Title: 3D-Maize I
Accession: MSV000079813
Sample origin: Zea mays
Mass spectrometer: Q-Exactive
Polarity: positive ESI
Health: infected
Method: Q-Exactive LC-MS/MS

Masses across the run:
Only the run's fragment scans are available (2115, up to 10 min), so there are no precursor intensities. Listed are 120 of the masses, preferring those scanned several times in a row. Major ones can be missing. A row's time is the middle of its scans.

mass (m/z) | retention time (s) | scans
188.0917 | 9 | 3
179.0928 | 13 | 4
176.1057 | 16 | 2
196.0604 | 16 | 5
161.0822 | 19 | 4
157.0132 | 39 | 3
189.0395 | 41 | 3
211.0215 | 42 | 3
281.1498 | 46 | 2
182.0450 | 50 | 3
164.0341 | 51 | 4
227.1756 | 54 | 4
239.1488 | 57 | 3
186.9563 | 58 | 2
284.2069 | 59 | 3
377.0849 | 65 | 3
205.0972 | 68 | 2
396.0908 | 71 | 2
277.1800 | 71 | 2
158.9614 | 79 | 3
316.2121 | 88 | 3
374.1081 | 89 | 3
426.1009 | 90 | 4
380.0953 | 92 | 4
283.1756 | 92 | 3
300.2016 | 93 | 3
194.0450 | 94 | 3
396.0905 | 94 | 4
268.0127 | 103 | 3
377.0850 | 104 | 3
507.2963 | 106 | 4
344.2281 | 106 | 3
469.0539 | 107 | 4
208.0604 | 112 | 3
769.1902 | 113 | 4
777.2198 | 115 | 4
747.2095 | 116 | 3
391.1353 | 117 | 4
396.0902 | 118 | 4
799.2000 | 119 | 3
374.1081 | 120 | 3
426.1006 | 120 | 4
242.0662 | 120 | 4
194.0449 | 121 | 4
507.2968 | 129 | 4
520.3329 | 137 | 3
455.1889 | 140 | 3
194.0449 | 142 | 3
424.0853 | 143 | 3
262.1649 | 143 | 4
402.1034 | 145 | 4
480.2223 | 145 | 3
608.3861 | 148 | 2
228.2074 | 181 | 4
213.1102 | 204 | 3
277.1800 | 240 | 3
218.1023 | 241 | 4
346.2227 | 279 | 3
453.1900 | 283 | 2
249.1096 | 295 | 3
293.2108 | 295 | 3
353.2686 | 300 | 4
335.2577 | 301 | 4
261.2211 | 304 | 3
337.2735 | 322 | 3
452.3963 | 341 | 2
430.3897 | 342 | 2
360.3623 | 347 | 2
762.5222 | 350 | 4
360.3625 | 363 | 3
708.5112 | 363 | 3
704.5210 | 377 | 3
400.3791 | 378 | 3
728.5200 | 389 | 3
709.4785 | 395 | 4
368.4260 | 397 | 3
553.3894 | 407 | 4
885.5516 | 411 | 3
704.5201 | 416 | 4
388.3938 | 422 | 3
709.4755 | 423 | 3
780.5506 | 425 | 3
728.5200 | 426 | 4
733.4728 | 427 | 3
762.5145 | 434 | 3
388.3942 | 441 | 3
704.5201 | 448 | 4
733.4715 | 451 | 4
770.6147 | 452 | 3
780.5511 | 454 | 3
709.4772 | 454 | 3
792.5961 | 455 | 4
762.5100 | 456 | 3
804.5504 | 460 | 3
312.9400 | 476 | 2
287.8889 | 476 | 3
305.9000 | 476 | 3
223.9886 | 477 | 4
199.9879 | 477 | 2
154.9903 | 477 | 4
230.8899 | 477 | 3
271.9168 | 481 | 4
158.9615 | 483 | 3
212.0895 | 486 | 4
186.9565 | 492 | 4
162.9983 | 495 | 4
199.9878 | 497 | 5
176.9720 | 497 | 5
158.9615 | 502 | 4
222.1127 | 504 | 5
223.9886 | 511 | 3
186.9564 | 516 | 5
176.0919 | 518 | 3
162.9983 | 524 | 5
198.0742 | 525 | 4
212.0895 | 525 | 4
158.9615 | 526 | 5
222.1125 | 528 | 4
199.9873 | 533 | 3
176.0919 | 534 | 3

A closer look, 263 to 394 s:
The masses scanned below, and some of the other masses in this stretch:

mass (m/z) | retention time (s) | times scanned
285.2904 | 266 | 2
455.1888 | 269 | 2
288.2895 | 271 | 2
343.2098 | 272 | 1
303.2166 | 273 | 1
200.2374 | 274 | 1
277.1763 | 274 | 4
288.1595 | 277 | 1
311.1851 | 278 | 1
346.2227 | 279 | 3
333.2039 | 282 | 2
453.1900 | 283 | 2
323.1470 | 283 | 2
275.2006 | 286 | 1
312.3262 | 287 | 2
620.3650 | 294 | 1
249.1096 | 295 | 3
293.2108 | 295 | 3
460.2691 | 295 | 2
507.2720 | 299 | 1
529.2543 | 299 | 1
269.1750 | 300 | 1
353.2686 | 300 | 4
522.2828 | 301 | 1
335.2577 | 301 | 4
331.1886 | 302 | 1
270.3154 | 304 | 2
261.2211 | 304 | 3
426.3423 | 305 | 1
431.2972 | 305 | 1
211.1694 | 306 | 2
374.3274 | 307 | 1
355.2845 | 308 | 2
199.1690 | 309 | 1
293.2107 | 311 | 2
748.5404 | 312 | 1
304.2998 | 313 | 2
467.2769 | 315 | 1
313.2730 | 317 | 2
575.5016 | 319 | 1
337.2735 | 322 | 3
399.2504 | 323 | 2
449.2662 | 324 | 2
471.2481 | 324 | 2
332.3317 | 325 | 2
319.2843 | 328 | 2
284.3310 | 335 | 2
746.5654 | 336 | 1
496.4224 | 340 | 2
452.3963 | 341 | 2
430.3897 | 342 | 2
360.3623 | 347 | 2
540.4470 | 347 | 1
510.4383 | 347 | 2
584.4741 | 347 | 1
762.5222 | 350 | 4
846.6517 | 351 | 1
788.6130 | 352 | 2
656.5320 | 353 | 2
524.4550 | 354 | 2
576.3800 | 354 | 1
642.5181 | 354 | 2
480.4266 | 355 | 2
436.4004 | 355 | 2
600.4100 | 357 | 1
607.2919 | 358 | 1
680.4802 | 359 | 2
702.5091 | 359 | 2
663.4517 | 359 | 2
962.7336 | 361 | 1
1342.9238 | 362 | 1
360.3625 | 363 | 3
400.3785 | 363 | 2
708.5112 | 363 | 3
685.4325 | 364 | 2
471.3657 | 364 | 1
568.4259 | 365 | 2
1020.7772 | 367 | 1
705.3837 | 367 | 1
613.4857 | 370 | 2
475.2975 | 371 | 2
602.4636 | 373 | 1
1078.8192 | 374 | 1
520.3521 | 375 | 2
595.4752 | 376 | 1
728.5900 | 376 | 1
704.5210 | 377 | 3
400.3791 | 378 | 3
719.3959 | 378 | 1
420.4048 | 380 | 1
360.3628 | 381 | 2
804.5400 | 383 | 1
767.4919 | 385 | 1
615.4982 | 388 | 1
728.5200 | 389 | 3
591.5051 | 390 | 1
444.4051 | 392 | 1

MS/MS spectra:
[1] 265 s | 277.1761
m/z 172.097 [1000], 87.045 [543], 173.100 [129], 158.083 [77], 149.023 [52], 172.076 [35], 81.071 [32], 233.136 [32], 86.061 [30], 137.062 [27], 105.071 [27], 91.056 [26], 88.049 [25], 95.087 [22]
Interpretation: Best ion formula, uncertain: C12H25N2O5+. Estimated probability 0.90.
Assigned peaks:
  87.045: C4H7O2+
  149.023: C8H5O3+
  172.097: C8H14NO3+

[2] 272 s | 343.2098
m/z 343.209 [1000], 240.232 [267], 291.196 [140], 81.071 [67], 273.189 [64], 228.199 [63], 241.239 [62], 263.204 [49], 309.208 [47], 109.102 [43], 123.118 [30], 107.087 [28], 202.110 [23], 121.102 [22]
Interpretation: By mass alone: 121.102 C9H13+.

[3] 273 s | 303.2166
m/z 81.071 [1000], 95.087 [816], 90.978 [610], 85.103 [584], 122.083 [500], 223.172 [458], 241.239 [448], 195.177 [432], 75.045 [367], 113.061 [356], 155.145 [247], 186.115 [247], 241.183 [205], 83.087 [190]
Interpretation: The ion is C16H31O5+.

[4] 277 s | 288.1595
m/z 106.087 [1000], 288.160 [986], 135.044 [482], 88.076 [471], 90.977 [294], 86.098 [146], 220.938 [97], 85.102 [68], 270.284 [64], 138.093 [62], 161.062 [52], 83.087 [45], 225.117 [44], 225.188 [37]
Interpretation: Tentative formulas, best first: C17H22NO3+, score 0.88. If right, neutral C17H21NO3, [M+H]+. If C17H22NO3+: assigned ions: 135.044 C8H7O2+, 106.087 C4H12NO2+, 88.076 C4H10NO+. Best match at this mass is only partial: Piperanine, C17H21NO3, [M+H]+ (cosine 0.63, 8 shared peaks).

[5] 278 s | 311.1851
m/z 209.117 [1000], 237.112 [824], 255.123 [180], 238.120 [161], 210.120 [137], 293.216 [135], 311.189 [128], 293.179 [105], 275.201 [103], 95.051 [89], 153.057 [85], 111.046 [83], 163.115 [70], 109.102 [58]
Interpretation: Ion C17H27O5+, likely [M+H]+ of C17H26O5; structure open. This scan alone may not settle the call. Estimated probability 0.78.
Assigned peaks:
  109.102: C8H13+
  209.117: C12H17O3+
  237.112: C13H17O4+
  238.120: C13H18O4+•
  255.123: C13H19O5+
  311.189: precursor

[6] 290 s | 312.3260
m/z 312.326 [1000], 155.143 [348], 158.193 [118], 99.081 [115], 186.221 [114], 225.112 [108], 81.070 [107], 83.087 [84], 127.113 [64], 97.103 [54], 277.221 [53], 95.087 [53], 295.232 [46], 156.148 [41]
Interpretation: Best ion formula, uncertain: C20H42NO+. Estimated probability 0.86.
Assigned peaks:
  81.070: C6H9+
  99.081: C6H11O+
  155.143: C10H19O+
  186.221: C12H28N+
  312.326: precursor

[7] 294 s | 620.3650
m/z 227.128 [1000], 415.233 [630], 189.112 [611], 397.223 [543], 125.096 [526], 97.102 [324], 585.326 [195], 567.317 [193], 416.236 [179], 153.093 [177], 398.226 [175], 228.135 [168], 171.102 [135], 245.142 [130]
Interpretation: Best ion formula, uncertain: C30H54NO12+.
Assigned peaks:
  97.102: C7H13+
  125.096: C8H13O+
  171.102: C9H15O3+
  189.112: C9H17O4+
  227.128: C12H19O4+
  245.142: C15H19NO2+•
  397.223: C21H33O7+
  415.233: C21H35O8+
  567.317: C30H47O10+
  585.326: C30H49O11+

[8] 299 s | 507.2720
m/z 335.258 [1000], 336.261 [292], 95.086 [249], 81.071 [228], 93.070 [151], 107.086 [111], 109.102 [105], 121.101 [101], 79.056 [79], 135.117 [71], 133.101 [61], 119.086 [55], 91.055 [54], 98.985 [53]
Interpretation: Likely the lipid LPG 18:3 (C24H43O9P, [M+H]+). Estimated probability 0.87.
Assigned peaks:
  81.071: C6H9+
  91.055: C7H7+
  93.070: C7H9+
  95.086: C7H11+
  98.985: H4O4P+
  107.086: C8H11+
  109.102: C8H13+
  119.086: C9H11+
  121.101: C9H13+
  133.101: C10H13+
  135.117: C10H15+
  335.258: C21H35O3+

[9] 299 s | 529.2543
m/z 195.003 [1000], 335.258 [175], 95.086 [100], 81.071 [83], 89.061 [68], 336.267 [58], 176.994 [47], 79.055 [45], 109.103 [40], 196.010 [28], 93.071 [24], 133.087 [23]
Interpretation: Elutes with scan 8, and the two masses fit one molecule, C24H43O9P, as [M+H]+ there and [M+Na]+ here. Likely the lipid LPG 18:3 (C24H43O9P, [M+Na]+). Estimated probability 0.82.
Assigned peaks:
  79.055: C6H7+
  95.086: C7H11+
  195.003: C3H9NaO6P+

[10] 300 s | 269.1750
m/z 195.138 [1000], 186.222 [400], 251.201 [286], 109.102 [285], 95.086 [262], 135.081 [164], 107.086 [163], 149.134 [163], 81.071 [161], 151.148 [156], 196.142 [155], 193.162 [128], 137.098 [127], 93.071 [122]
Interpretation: The ion is C15H25O4+. This scan alone may not settle the call. Estimated probability 0.97.
Assigned peaks:
  81.071: C6H9+
  95.086: C7H11+
  107.086: C8H11+
  109.102: C8H13+
  135.081: C9H11O+
  151.148: C11H19+
  195.138: C12H19O2+

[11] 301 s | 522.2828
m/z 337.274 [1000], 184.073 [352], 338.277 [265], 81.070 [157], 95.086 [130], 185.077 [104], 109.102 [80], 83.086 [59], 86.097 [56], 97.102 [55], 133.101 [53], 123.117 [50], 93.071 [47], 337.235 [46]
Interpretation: Tentatively the lipid LPS 18:2 (C24H44NO9P, [M+H]+). Estimated probability 0.56.
Assigned peaks:
  81.070: C6H9+
  83.086: C6H11+
  86.097: C5H12N+
  93.071: C7H9+
  95.086: C7H11+
  97.102: C7H13+
  109.102: C8H13+
  123.117: C9H15+
  133.101: C10H13+
  184.073: C5H15NO4P+
  337.274: C21H37O3+

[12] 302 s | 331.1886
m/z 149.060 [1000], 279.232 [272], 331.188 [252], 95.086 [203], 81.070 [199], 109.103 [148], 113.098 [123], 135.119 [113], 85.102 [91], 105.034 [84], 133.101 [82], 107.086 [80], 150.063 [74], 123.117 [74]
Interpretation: Best ion formula, uncertain: C18H28NaO4+. This scan alone may not settle the call. Estimated probability 0.84.
Assigned peaks:
  81.070: C6H9+
  85.102: C6H13+
  95.086: C7H11+
  105.034: C7H5O+
  107.086: C8H11+
  123.117: C9H15+
  133.101: C10H13+
  149.060: C9H9O2+
  331.188: precursor

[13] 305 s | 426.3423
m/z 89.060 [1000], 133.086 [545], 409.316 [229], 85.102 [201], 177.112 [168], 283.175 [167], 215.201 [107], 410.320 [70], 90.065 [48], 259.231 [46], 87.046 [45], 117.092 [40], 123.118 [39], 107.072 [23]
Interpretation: Tentatively CCCCCCCCCOCCOCCOCCOCCOCCOCCO (C21H44O7, [M+NH4]+). Estimated probability 0.65. Likely class: Organooxygen compounds.
Assigned peaks:
  85.102: C6H13+
  89.060: C4H9O2+
  133.086: C6H13O3+
  177.112: C8H17O4+
  215.201: C13H27O2+
  283.175: C12H27O7+
  409.316: C21H45O7+
Candidates for C21H44O7 [M+NH4]+, with the chance of each:
  CCCCCCCCCOCCOCCOCCOCCOCCOCCO 0.65
  something else 0.35

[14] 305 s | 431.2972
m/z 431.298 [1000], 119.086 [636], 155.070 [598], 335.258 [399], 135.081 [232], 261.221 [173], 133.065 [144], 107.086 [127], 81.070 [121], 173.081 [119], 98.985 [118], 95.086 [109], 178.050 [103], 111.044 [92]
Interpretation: Comes out with scan 13, and together they fit one molecule, C21H44O7, as [M+NH4]+ there and [M+Na]+ here. Tentatively CCCCCCCCCOCCOCCOCCOCCOCCOCCO (C21H44O7, [M+Na]+). Another ion of the same compound would help confirm this. Estimated probability 0.59.
Assigned peaks:
  81.070: C6H9+
  95.086: C7H11+
  107.086: C8H11+
  111.044: C6H7O2+
  119.086: C9H11+
  133.065: C9H9O+
  135.081: C9H11O+
  155.070: C8H11O3+
  173.081: C8H13O4+
  261.221: C18H29O+
  431.298: precursor

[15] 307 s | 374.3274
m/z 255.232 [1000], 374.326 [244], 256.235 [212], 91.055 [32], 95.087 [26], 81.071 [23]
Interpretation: [M]+ of C21H44NO4; probably bis(2-hydroxyethyl)-methyl-(2-tetradecanoyloxyethyl)azanium, CCCCCCCCCCCCCC(=O)OCC[N+](C)(CCO)CCO or a near isomer. Estimated probability 0.73.
Assigned peaks:
  255.232: C16H31O2+
  374.326: precursor

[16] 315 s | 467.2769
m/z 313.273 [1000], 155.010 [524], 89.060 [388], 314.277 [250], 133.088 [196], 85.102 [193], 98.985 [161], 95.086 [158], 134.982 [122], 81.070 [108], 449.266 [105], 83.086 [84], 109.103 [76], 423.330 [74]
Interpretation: Likely the lipid LPG 16:0 (C22H45O9P, [M+H-H2O]+). Estimated probability 0.77.
Assigned peaks:
  81.070: C6H9+
  83.086: C6H11+
  85.102: C6H13+
  89.060: C4H9O2+
  95.086: C7H11+
  98.985: H4O4P+
  155.010: C3H8O5P+
  313.273: C19H37O3+
  449.266: C22H42O7P+

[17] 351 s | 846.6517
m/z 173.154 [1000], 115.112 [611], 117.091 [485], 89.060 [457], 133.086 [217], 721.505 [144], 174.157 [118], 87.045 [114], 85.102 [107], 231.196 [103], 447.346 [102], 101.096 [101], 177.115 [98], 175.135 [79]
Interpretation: Ion C43H92NO14+, likely [M+NH4]+ of C43H88O14; structure open. Estimated probability 0.75. Likely class: Organooxygen compounds.
Assigned peaks:
  85.102: C6H13+
  87.045: C4H7O2+
  89.060: C4H9O2+
  101.096: C6H13O+
  115.112: C7H15O+
  117.091: C6H13O2+
  133.086: C6H13O3+
  173.154: C10H21O2+
  231.196: C13H27O3+
  447.346: C28H47O4+
Candidates for C43H88O14 [M+NH4]+, with the chance of each:
  CCCCOC(C)COC(C)COC(C)COC(C)COC(C)COC(C)COC(C)COC(C)COC(C)COC(C)COC(C)COC(C)COC(C)CO 0.05
  CCCCOCC(C)OCC(C)OCC(C)OCC(C)OCC(C)OCC(C)OCC(C)OCC(C)OCC(C)OCC(C)OCC(C)OCC(C)OCC(C)O (in silico) 0.04
  CCCCOCCCOCCCOCCCOCCCOCCCOCCCOCCCOCCCOCCCOCCCOCCCOCCCOCCCO 0.03
  something else 0.88

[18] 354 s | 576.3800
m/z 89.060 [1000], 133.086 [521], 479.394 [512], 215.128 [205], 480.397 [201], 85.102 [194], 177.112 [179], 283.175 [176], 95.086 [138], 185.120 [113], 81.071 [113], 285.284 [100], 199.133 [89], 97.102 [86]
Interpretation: [M+NH4]+ of C26H54O10S; a weak lead is CCCCCCCCCCCCCCOCCOCCOCCOCCOCCOCCOS(=O)(=O)O or something close to it. Estimated probability 0.52.
Assigned peaks:
  81.071: C6H9+
  85.102: C6H13+
  89.060: C4H9O2+
  95.086: C7H11+
  97.102: C7H13+
  133.086: C6H13O3+
  177.112: C8H17O4+
  185.120: C13H15N+•
  199.133: C11H19O3+
  215.128: C11H19O4+
  283.175: C12H27O7+
  479.394: C26H55O7+

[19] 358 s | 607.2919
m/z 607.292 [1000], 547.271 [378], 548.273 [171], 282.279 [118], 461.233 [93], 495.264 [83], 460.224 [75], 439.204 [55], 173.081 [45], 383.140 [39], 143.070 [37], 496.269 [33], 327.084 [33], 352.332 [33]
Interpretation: Best ion formula, uncertain: C36H39N4O5+. Estimated probability 0.57.
Assigned peaks:
  143.070: C7H11O3+
  173.081: C8H13O4+
  383.140: C24H19N2O3+
  439.204: C28H27N2O3+
  460.224: C27H30N3O4+
  495.264: C32H35N2O3+
  547.271: C34H35N4O3+
  607.292: precursor

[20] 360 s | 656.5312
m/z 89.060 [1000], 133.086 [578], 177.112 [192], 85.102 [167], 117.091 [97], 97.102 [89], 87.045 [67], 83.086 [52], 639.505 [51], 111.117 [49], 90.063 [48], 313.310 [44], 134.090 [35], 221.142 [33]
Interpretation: [M+NH4]+ of C34H70O10; a weak lead is CCCCCCCCCCCCCCCCOCCOCCOCCOCCOCCOCCOCCOCCOCCO or something close to it. Estimated probability 0.67. Likely class: Organooxygen compounds.
Assigned peaks:
  83.086: C6H11+
  85.102: C6H13+
  87.045: C4H7O2+
  97.102: C7H13+
  111.117: C8H15+
  117.091: C6H13O2+
  313.310: C20H41O2+
  639.505: C34H71O10+

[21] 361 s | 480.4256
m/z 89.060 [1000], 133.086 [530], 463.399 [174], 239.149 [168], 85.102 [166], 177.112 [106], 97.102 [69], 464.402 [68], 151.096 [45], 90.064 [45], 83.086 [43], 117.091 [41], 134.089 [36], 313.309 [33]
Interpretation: [M+NH4]+ of C26H54O6; a weak lead is 2-[2-[2-[2-(2-hexadecoxyethoxy)ethoxy]ethoxy]ethoxy]ethanol, CCCCCCCCCCCCCCCCOCCOCCOCCOCCOCCO or something close to it. Estimated probability 0.57.
Assigned peaks:
  83.086: C6H11+
  85.102: C6H13+
  97.102: C7H13+
  117.091: C6H13O2+
  151.096: C6H15O4+
  239.149: C10H23O6+
  463.399: C26H55O6+

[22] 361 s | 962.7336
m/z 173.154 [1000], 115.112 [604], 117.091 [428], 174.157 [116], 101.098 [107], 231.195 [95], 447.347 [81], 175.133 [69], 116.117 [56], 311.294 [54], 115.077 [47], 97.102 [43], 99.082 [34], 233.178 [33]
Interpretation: Best ion formula, uncertain: C49H104NO16+. Estimated probability 0.50.
Assigned peaks:
  97.102: C7H13+
  115.112: C7H15O+
  117.091: C6H13O2+
  173.154: C10H21O2+
  175.133: C9H19O3+
  231.195: C13H27O3+
  311.294: C20H39O2+
  447.347: C28H47O4+
Candidates for C49H100O16 [M+NH4]+, with the chance of each:
  CCCCOCC(C)OCC(C)OCC(C)OCC(C)OCC(C)OCC(C)OCC(C)OCC(C)OCC(C)OCC(C)OCC(C)OCC(C)OCC(C)OCC(C)OCC(C)O (in silico) 0.13
  something else 0.87

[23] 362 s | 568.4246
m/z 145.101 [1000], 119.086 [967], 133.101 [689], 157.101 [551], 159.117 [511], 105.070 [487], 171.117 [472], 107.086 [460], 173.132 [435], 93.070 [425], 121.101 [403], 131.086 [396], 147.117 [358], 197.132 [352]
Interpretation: By mass alone: 173.132 C13H17+, 171.117 C13H15+, 159.117 C12H15+, 157.101 C12H13+, 147.117 C11H15+, 145.101 C11H13+, 133.101 C10H13+, 131.086 C10H11+, 121.101 C9H13+, 119.086 C9H11+, 107.086 C8H11+, 105.070 C8H9+, 93.070 C7H9+.

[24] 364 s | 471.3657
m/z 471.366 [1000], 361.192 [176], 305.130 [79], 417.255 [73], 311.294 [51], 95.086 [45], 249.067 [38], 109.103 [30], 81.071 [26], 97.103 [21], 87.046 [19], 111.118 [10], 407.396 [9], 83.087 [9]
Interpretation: Best ion formula, uncertain: C25H52NaO6+. Another ion of the same compound would help confirm this.

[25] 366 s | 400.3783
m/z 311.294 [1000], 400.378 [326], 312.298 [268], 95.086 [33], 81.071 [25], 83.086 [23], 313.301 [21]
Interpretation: [M]+ of C24H50NO3; a weak lead is 2-hydroxyethyl-dimethyl-(2-octadecanoyloxyethyl)azanium, CCCCCCCCCCCCCCCCCC(=O)OCC[N+](C)(C)CCO or something close to it. Estimated probability 0.59.
Assigned peaks:
  311.294: C20H39O2+
  400.378: precursor

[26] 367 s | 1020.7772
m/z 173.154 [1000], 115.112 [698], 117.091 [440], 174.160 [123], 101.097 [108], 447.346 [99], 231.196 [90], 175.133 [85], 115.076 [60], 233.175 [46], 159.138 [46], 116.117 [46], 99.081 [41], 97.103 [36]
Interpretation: Best ion formula, uncertain: C52H110NO17+. Estimated probability 0.64.
Assigned peaks:
  99.081: C6H11O+
  101.097: C6H13O+
  115.076: C6H11O2+
  115.112: C7H15O+
  117.091: C6H13O2+
  159.138: C9H19O2+
  173.154: C10H21O2+
  175.133: C9H19O3+
  231.196: C13H27O3+
  233.175: C12H25O4+
  447.346: C28H47O4+
Candidates for C52H106O17 [M+NH4]+, with the chance of each:
  CCCCOCC(C)OCC(C)OCC(C)OCC(C)OCC(C)OCC(C)OCC(C)OCC(C)OCC(C)OCC(C)OCC(C)OCC(C)OCC(C)OCC(C)OCC(C)OCC(C)O 0.48
  something else 0.52

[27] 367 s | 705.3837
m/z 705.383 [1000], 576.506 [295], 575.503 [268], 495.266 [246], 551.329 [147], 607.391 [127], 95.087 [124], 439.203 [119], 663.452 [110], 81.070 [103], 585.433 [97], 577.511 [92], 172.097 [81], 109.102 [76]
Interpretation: By mass alone: 109.102 C8H13+, 81.070 C6H9+.

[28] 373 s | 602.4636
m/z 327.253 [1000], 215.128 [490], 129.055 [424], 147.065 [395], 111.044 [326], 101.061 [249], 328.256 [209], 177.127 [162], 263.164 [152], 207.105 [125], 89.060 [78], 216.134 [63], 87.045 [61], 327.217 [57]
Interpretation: Ion C33H64NO8+, likely [M+NH4]+ of C33H60O8; structure open. Estimated probability 0.90.
Assigned peaks:
  111.044: C6H7O2+
  129.055: C6H9O3+
  147.065: C6H11O4+
  177.127: C12H17O+
  207.105: C15H13N+•
  215.128: C11H19O4+
  263.164: C16H23O3+
  327.217: C18H31O5+
  327.253: C19H35O4+
Candidates for C33H60O8 [M+NH4]+, with the chance of each:
  CCCCC(CC)COC(=O)CCCCC(=O)OCC(C)(C)COC(=O)CCCCC(=O)OCC(CC)CCCC (in silico) 0.11
  something else 0.89

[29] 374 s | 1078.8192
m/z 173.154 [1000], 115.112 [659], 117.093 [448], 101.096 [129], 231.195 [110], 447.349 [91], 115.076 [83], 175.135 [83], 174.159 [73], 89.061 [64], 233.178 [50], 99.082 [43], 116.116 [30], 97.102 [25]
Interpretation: By mass alone: 115.076 C6H11O2+, 101.096 C6H13O+.

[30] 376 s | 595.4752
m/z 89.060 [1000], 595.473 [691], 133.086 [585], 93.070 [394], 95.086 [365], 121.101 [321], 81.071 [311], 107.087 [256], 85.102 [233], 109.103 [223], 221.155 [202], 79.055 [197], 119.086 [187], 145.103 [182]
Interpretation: Best ion formula, uncertain: C39H63O4+. Another ion of the same compound would help confirm this. Estimated probability 0.82.
Assigned peaks:
  79.055: C6H7+
  81.071: C6H9+
  85.102: C6H13+
  93.070: C7H9+
  95.086: C7H11+
  119.086: C9H11+
  121.101: C9H13+
  221.155: C14H21O2+
  595.473: precursor

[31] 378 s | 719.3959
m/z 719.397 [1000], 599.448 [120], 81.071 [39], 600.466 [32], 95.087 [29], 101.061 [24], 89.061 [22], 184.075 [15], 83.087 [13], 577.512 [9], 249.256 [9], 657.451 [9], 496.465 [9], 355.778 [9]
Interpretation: By mass alone: 101.061 C5H9O2+, 89.061 C4H9O2+, 83.087 C6H11+. Possible markers: 89.061 (polyethylene glycol unit).

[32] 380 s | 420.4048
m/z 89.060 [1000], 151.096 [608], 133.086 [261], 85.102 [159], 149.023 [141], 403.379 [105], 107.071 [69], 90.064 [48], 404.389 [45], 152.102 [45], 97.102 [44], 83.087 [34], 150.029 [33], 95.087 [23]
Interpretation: [M+NH4]+ of C24H50O4; a weak lead is 2-[2-(2-octadecoxyethoxy)ethoxy]ethanol, CCCCCCCCCCCCCCCCCCOCCOCCOCCO or something close to it. Estimated probability 0.66. Likely class: Organooxygen compounds.
Assigned peaks:
  85.102: C6H13+
  97.102: C7H13+
  107.071: C4H11O3+
  151.096: C6H15O4+
  403.379: C24H51O4+

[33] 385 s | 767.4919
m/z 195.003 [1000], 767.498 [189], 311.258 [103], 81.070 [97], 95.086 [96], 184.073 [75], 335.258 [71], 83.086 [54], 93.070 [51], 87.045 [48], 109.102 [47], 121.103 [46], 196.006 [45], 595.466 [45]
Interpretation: By mass alone: 95.086 C7H11+, 93.070 C7H9+, 83.086 C6H11+, 81.070 C6H9+.

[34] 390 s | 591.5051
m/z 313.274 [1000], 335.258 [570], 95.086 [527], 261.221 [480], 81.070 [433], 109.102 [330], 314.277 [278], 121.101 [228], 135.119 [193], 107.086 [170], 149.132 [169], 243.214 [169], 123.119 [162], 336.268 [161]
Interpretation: By mass alone: 149.132 C11H17+, 121.101 C9H13+, 109.102 C8H13+, 107.086 C8H11+, 95.086 C7H11+, 81.070 C6H9+.

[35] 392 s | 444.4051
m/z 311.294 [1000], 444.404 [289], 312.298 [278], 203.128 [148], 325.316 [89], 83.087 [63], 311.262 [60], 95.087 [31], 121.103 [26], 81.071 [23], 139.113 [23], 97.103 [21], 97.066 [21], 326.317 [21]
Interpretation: Tentative formulas, best first: C26H54NO4+, score 0.60. If C26H54NO4+: fragment formulas: 311.294 C20H39O2+, 203.128 C10H19O4+.

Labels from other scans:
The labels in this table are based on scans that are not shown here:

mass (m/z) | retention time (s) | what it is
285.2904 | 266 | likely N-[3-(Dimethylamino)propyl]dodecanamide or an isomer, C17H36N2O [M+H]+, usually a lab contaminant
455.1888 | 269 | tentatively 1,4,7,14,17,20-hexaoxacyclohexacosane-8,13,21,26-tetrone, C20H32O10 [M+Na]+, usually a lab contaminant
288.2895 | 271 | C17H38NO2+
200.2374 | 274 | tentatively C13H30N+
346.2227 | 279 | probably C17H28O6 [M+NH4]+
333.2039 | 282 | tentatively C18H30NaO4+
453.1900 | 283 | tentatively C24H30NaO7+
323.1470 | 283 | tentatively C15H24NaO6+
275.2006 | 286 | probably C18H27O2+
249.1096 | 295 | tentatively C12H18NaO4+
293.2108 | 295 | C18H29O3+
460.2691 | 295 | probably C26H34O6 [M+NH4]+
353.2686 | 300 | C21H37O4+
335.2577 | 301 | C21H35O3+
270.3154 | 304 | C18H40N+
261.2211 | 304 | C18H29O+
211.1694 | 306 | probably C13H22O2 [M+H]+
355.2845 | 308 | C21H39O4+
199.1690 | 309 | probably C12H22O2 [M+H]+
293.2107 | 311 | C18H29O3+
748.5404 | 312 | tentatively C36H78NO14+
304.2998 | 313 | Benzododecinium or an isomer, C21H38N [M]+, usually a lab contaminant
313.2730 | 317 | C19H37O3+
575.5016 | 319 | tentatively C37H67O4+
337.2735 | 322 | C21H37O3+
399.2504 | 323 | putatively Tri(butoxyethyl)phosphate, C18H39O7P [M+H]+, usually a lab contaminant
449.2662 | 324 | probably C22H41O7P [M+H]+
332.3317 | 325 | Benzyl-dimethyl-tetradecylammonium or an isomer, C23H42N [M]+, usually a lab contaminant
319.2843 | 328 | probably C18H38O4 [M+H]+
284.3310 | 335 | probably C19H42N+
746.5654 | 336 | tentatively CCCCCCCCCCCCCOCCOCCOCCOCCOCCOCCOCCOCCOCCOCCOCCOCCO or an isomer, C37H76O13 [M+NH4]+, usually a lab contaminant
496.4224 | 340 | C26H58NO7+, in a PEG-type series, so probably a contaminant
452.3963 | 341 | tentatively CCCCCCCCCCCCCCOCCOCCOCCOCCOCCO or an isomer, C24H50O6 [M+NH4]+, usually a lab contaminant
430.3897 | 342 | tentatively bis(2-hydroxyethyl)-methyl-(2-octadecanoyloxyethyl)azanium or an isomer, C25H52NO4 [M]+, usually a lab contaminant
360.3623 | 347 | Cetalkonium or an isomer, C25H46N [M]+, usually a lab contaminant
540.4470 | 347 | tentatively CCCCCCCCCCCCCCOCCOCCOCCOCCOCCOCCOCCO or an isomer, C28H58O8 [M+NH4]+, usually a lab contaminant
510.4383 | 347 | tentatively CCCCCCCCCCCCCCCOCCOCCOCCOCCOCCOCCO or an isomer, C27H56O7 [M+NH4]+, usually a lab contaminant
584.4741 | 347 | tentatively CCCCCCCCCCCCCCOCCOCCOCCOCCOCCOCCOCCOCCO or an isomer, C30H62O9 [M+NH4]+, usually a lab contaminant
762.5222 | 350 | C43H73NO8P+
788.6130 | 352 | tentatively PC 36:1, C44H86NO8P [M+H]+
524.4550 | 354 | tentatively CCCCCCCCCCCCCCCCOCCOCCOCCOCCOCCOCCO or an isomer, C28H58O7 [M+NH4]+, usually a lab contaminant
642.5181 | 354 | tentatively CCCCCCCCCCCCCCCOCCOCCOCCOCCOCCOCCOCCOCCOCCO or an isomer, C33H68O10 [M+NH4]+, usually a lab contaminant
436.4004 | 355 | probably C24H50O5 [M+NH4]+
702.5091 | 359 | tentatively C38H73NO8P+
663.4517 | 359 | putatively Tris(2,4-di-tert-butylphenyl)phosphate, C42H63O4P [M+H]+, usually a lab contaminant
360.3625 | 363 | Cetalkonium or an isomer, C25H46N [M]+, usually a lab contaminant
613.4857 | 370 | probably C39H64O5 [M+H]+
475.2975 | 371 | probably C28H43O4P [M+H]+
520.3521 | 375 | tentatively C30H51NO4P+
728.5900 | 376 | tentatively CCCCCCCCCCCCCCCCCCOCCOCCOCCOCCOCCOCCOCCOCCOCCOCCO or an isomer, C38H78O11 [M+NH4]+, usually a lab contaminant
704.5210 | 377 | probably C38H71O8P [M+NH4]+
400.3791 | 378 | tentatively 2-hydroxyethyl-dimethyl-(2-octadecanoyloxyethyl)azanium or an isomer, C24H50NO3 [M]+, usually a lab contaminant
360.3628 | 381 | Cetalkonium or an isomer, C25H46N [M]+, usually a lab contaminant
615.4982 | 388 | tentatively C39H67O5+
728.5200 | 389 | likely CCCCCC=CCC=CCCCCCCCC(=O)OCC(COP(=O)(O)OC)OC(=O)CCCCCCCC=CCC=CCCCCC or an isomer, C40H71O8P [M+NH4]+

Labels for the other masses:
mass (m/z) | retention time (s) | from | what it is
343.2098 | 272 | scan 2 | no label
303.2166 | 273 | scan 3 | probably C16H31O5+
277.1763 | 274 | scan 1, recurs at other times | tentatively C12H25N2O5+ (perhaps background, or a peak's tail)
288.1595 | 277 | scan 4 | no label
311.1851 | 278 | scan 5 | probably C17H26O5 [M+H]+
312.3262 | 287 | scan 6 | tentatively C20H42NO+
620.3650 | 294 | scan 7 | tentatively C30H54NO12+
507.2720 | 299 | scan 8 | likely LPG 18:3, C24H43O9P [M+H]+
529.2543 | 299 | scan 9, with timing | probably [M+Na]+ of the molecule that gives 507.2720 (likely LPG 18:3)
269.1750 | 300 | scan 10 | probably C15H25O4+
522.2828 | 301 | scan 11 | tentatively LPS 18:2, C24H44NO9P [M+H]+
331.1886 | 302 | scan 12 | tentatively C18H28NaO4+
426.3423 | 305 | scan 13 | tentatively CCCCCCCCCOCCOCCOCCOCCOCCOCCO, C21H44O7 [M+NH4]+, usually a lab contaminant
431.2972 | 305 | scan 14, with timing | probably [M+Na]+ of the molecule that gives 426.3423 (tentatively CCCCCCCCCOCCOCCOCCOCCOCCOCCO), usually a lab contaminant
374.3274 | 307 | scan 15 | likely bis(2-hydroxyethyl)-methyl-(2-tetradecanoyloxyethyl)azanium or an isomer, C21H44NO4 [M]+, usually a lab contaminant
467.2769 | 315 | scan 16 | likely LPG 16:0, C22H45O9P [M+H-H2O]+
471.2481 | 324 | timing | probably [M+Na]+ of the molecule that gives 449.2662 (C22H41O7P)
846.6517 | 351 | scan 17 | probably C43H88O14 [M+NH4]+
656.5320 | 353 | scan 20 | tentatively CCCCCCCCCCCCCCCCOCCOCCOCCOCCOCCOCCOCCOCCOCCO or an isomer, C34H70O10 [M+NH4]+, usually a lab contaminant
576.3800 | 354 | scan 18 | tentatively CCCCCCCCCCCCCCOCCOCCOCCOCCOCCOCCOS(=O)(=O)O or an isomer, C26H54O10S [M+NH4]+, usually a lab contaminant
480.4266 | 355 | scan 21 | tentatively 2-[2-[2-[2-(2-hexadecoxyethoxy)ethoxy]ethoxy]ethoxy]ethanol or an isomer, C26H54O6 [M+NH4]+, usually a lab contaminant
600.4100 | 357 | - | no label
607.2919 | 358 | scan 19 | tentatively C36H39N4O5+
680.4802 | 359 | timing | probably [M+NH4]+ of the molecule that gives 663.4517 (putatively Tris(2,4-di-tert-butylphenyl)phosphate), usually a lab contaminant
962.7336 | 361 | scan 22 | tentatively C49H104NO16+
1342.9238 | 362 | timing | probably [2M+NH4]+ of the molecule that gives 663.4517 (putatively Tris(2,4-di-tert-butylphenyl)phosphate), usually a lab contaminant
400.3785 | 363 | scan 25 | tentatively 2-hydroxyethyl-dimethyl-(2-octadecanoyloxyethyl)azanium or an isomer, C24H50NO3 [M]+, usually a lab contaminant
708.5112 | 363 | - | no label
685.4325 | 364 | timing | probably [M+Na]+ of the molecule that gives 663.4517 (putatively Tris(2,4-di-tert-butylphenyl)phosphate), usually a lab contaminant
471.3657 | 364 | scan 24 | tentatively C25H52NaO6+
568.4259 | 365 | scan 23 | no label
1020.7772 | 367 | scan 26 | tentatively C52H110NO17+
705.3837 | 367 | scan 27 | no label
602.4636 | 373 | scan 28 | probably C33H60O8 [M+NH4]+
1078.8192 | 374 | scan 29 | no label
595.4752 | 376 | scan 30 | tentatively C39H63O4+
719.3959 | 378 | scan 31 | no label
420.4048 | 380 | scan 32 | tentatively 2-[2-(2-octadecoxyethoxy)ethoxy]ethanol or an isomer, C24H50O4 [M+NH4]+, usually a lab contaminant
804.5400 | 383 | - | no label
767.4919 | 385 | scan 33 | no label
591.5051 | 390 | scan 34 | no label
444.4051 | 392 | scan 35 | no label

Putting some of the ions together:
- At 299 s, 2 masses probably come from one molecule, likely LPG 18:3 (C24H43O9P): 507.2720 [M+H]+ and 529.2543 [M+Na]+.
- At 305 s, 2 masses probably come from one molecule, tentatively CCCCCCCCCOCCOCCOCCOCCOCCOCCO (C21H44O7), usually a lab contaminant: 426.3423 [M+NH4]+ and 431.2972 [M+Na]+.
- At 324 s, 2 masses probably come from one molecule, C22H41O7P: 449.2662 [M+H]+ and 471.2481 [M+Na]+.
- At 359 s, 4 masses probably come from one molecule, putatively Tris(2,4-di-tert-butylphenyl)phosphate (C42H63O4P), usually a lab contaminant: 663.4517 [M+H]+, 685.4325 [M+Na]+, 680.4802 [M+NH4]+ and 1342.9238 [2M+NH4]+.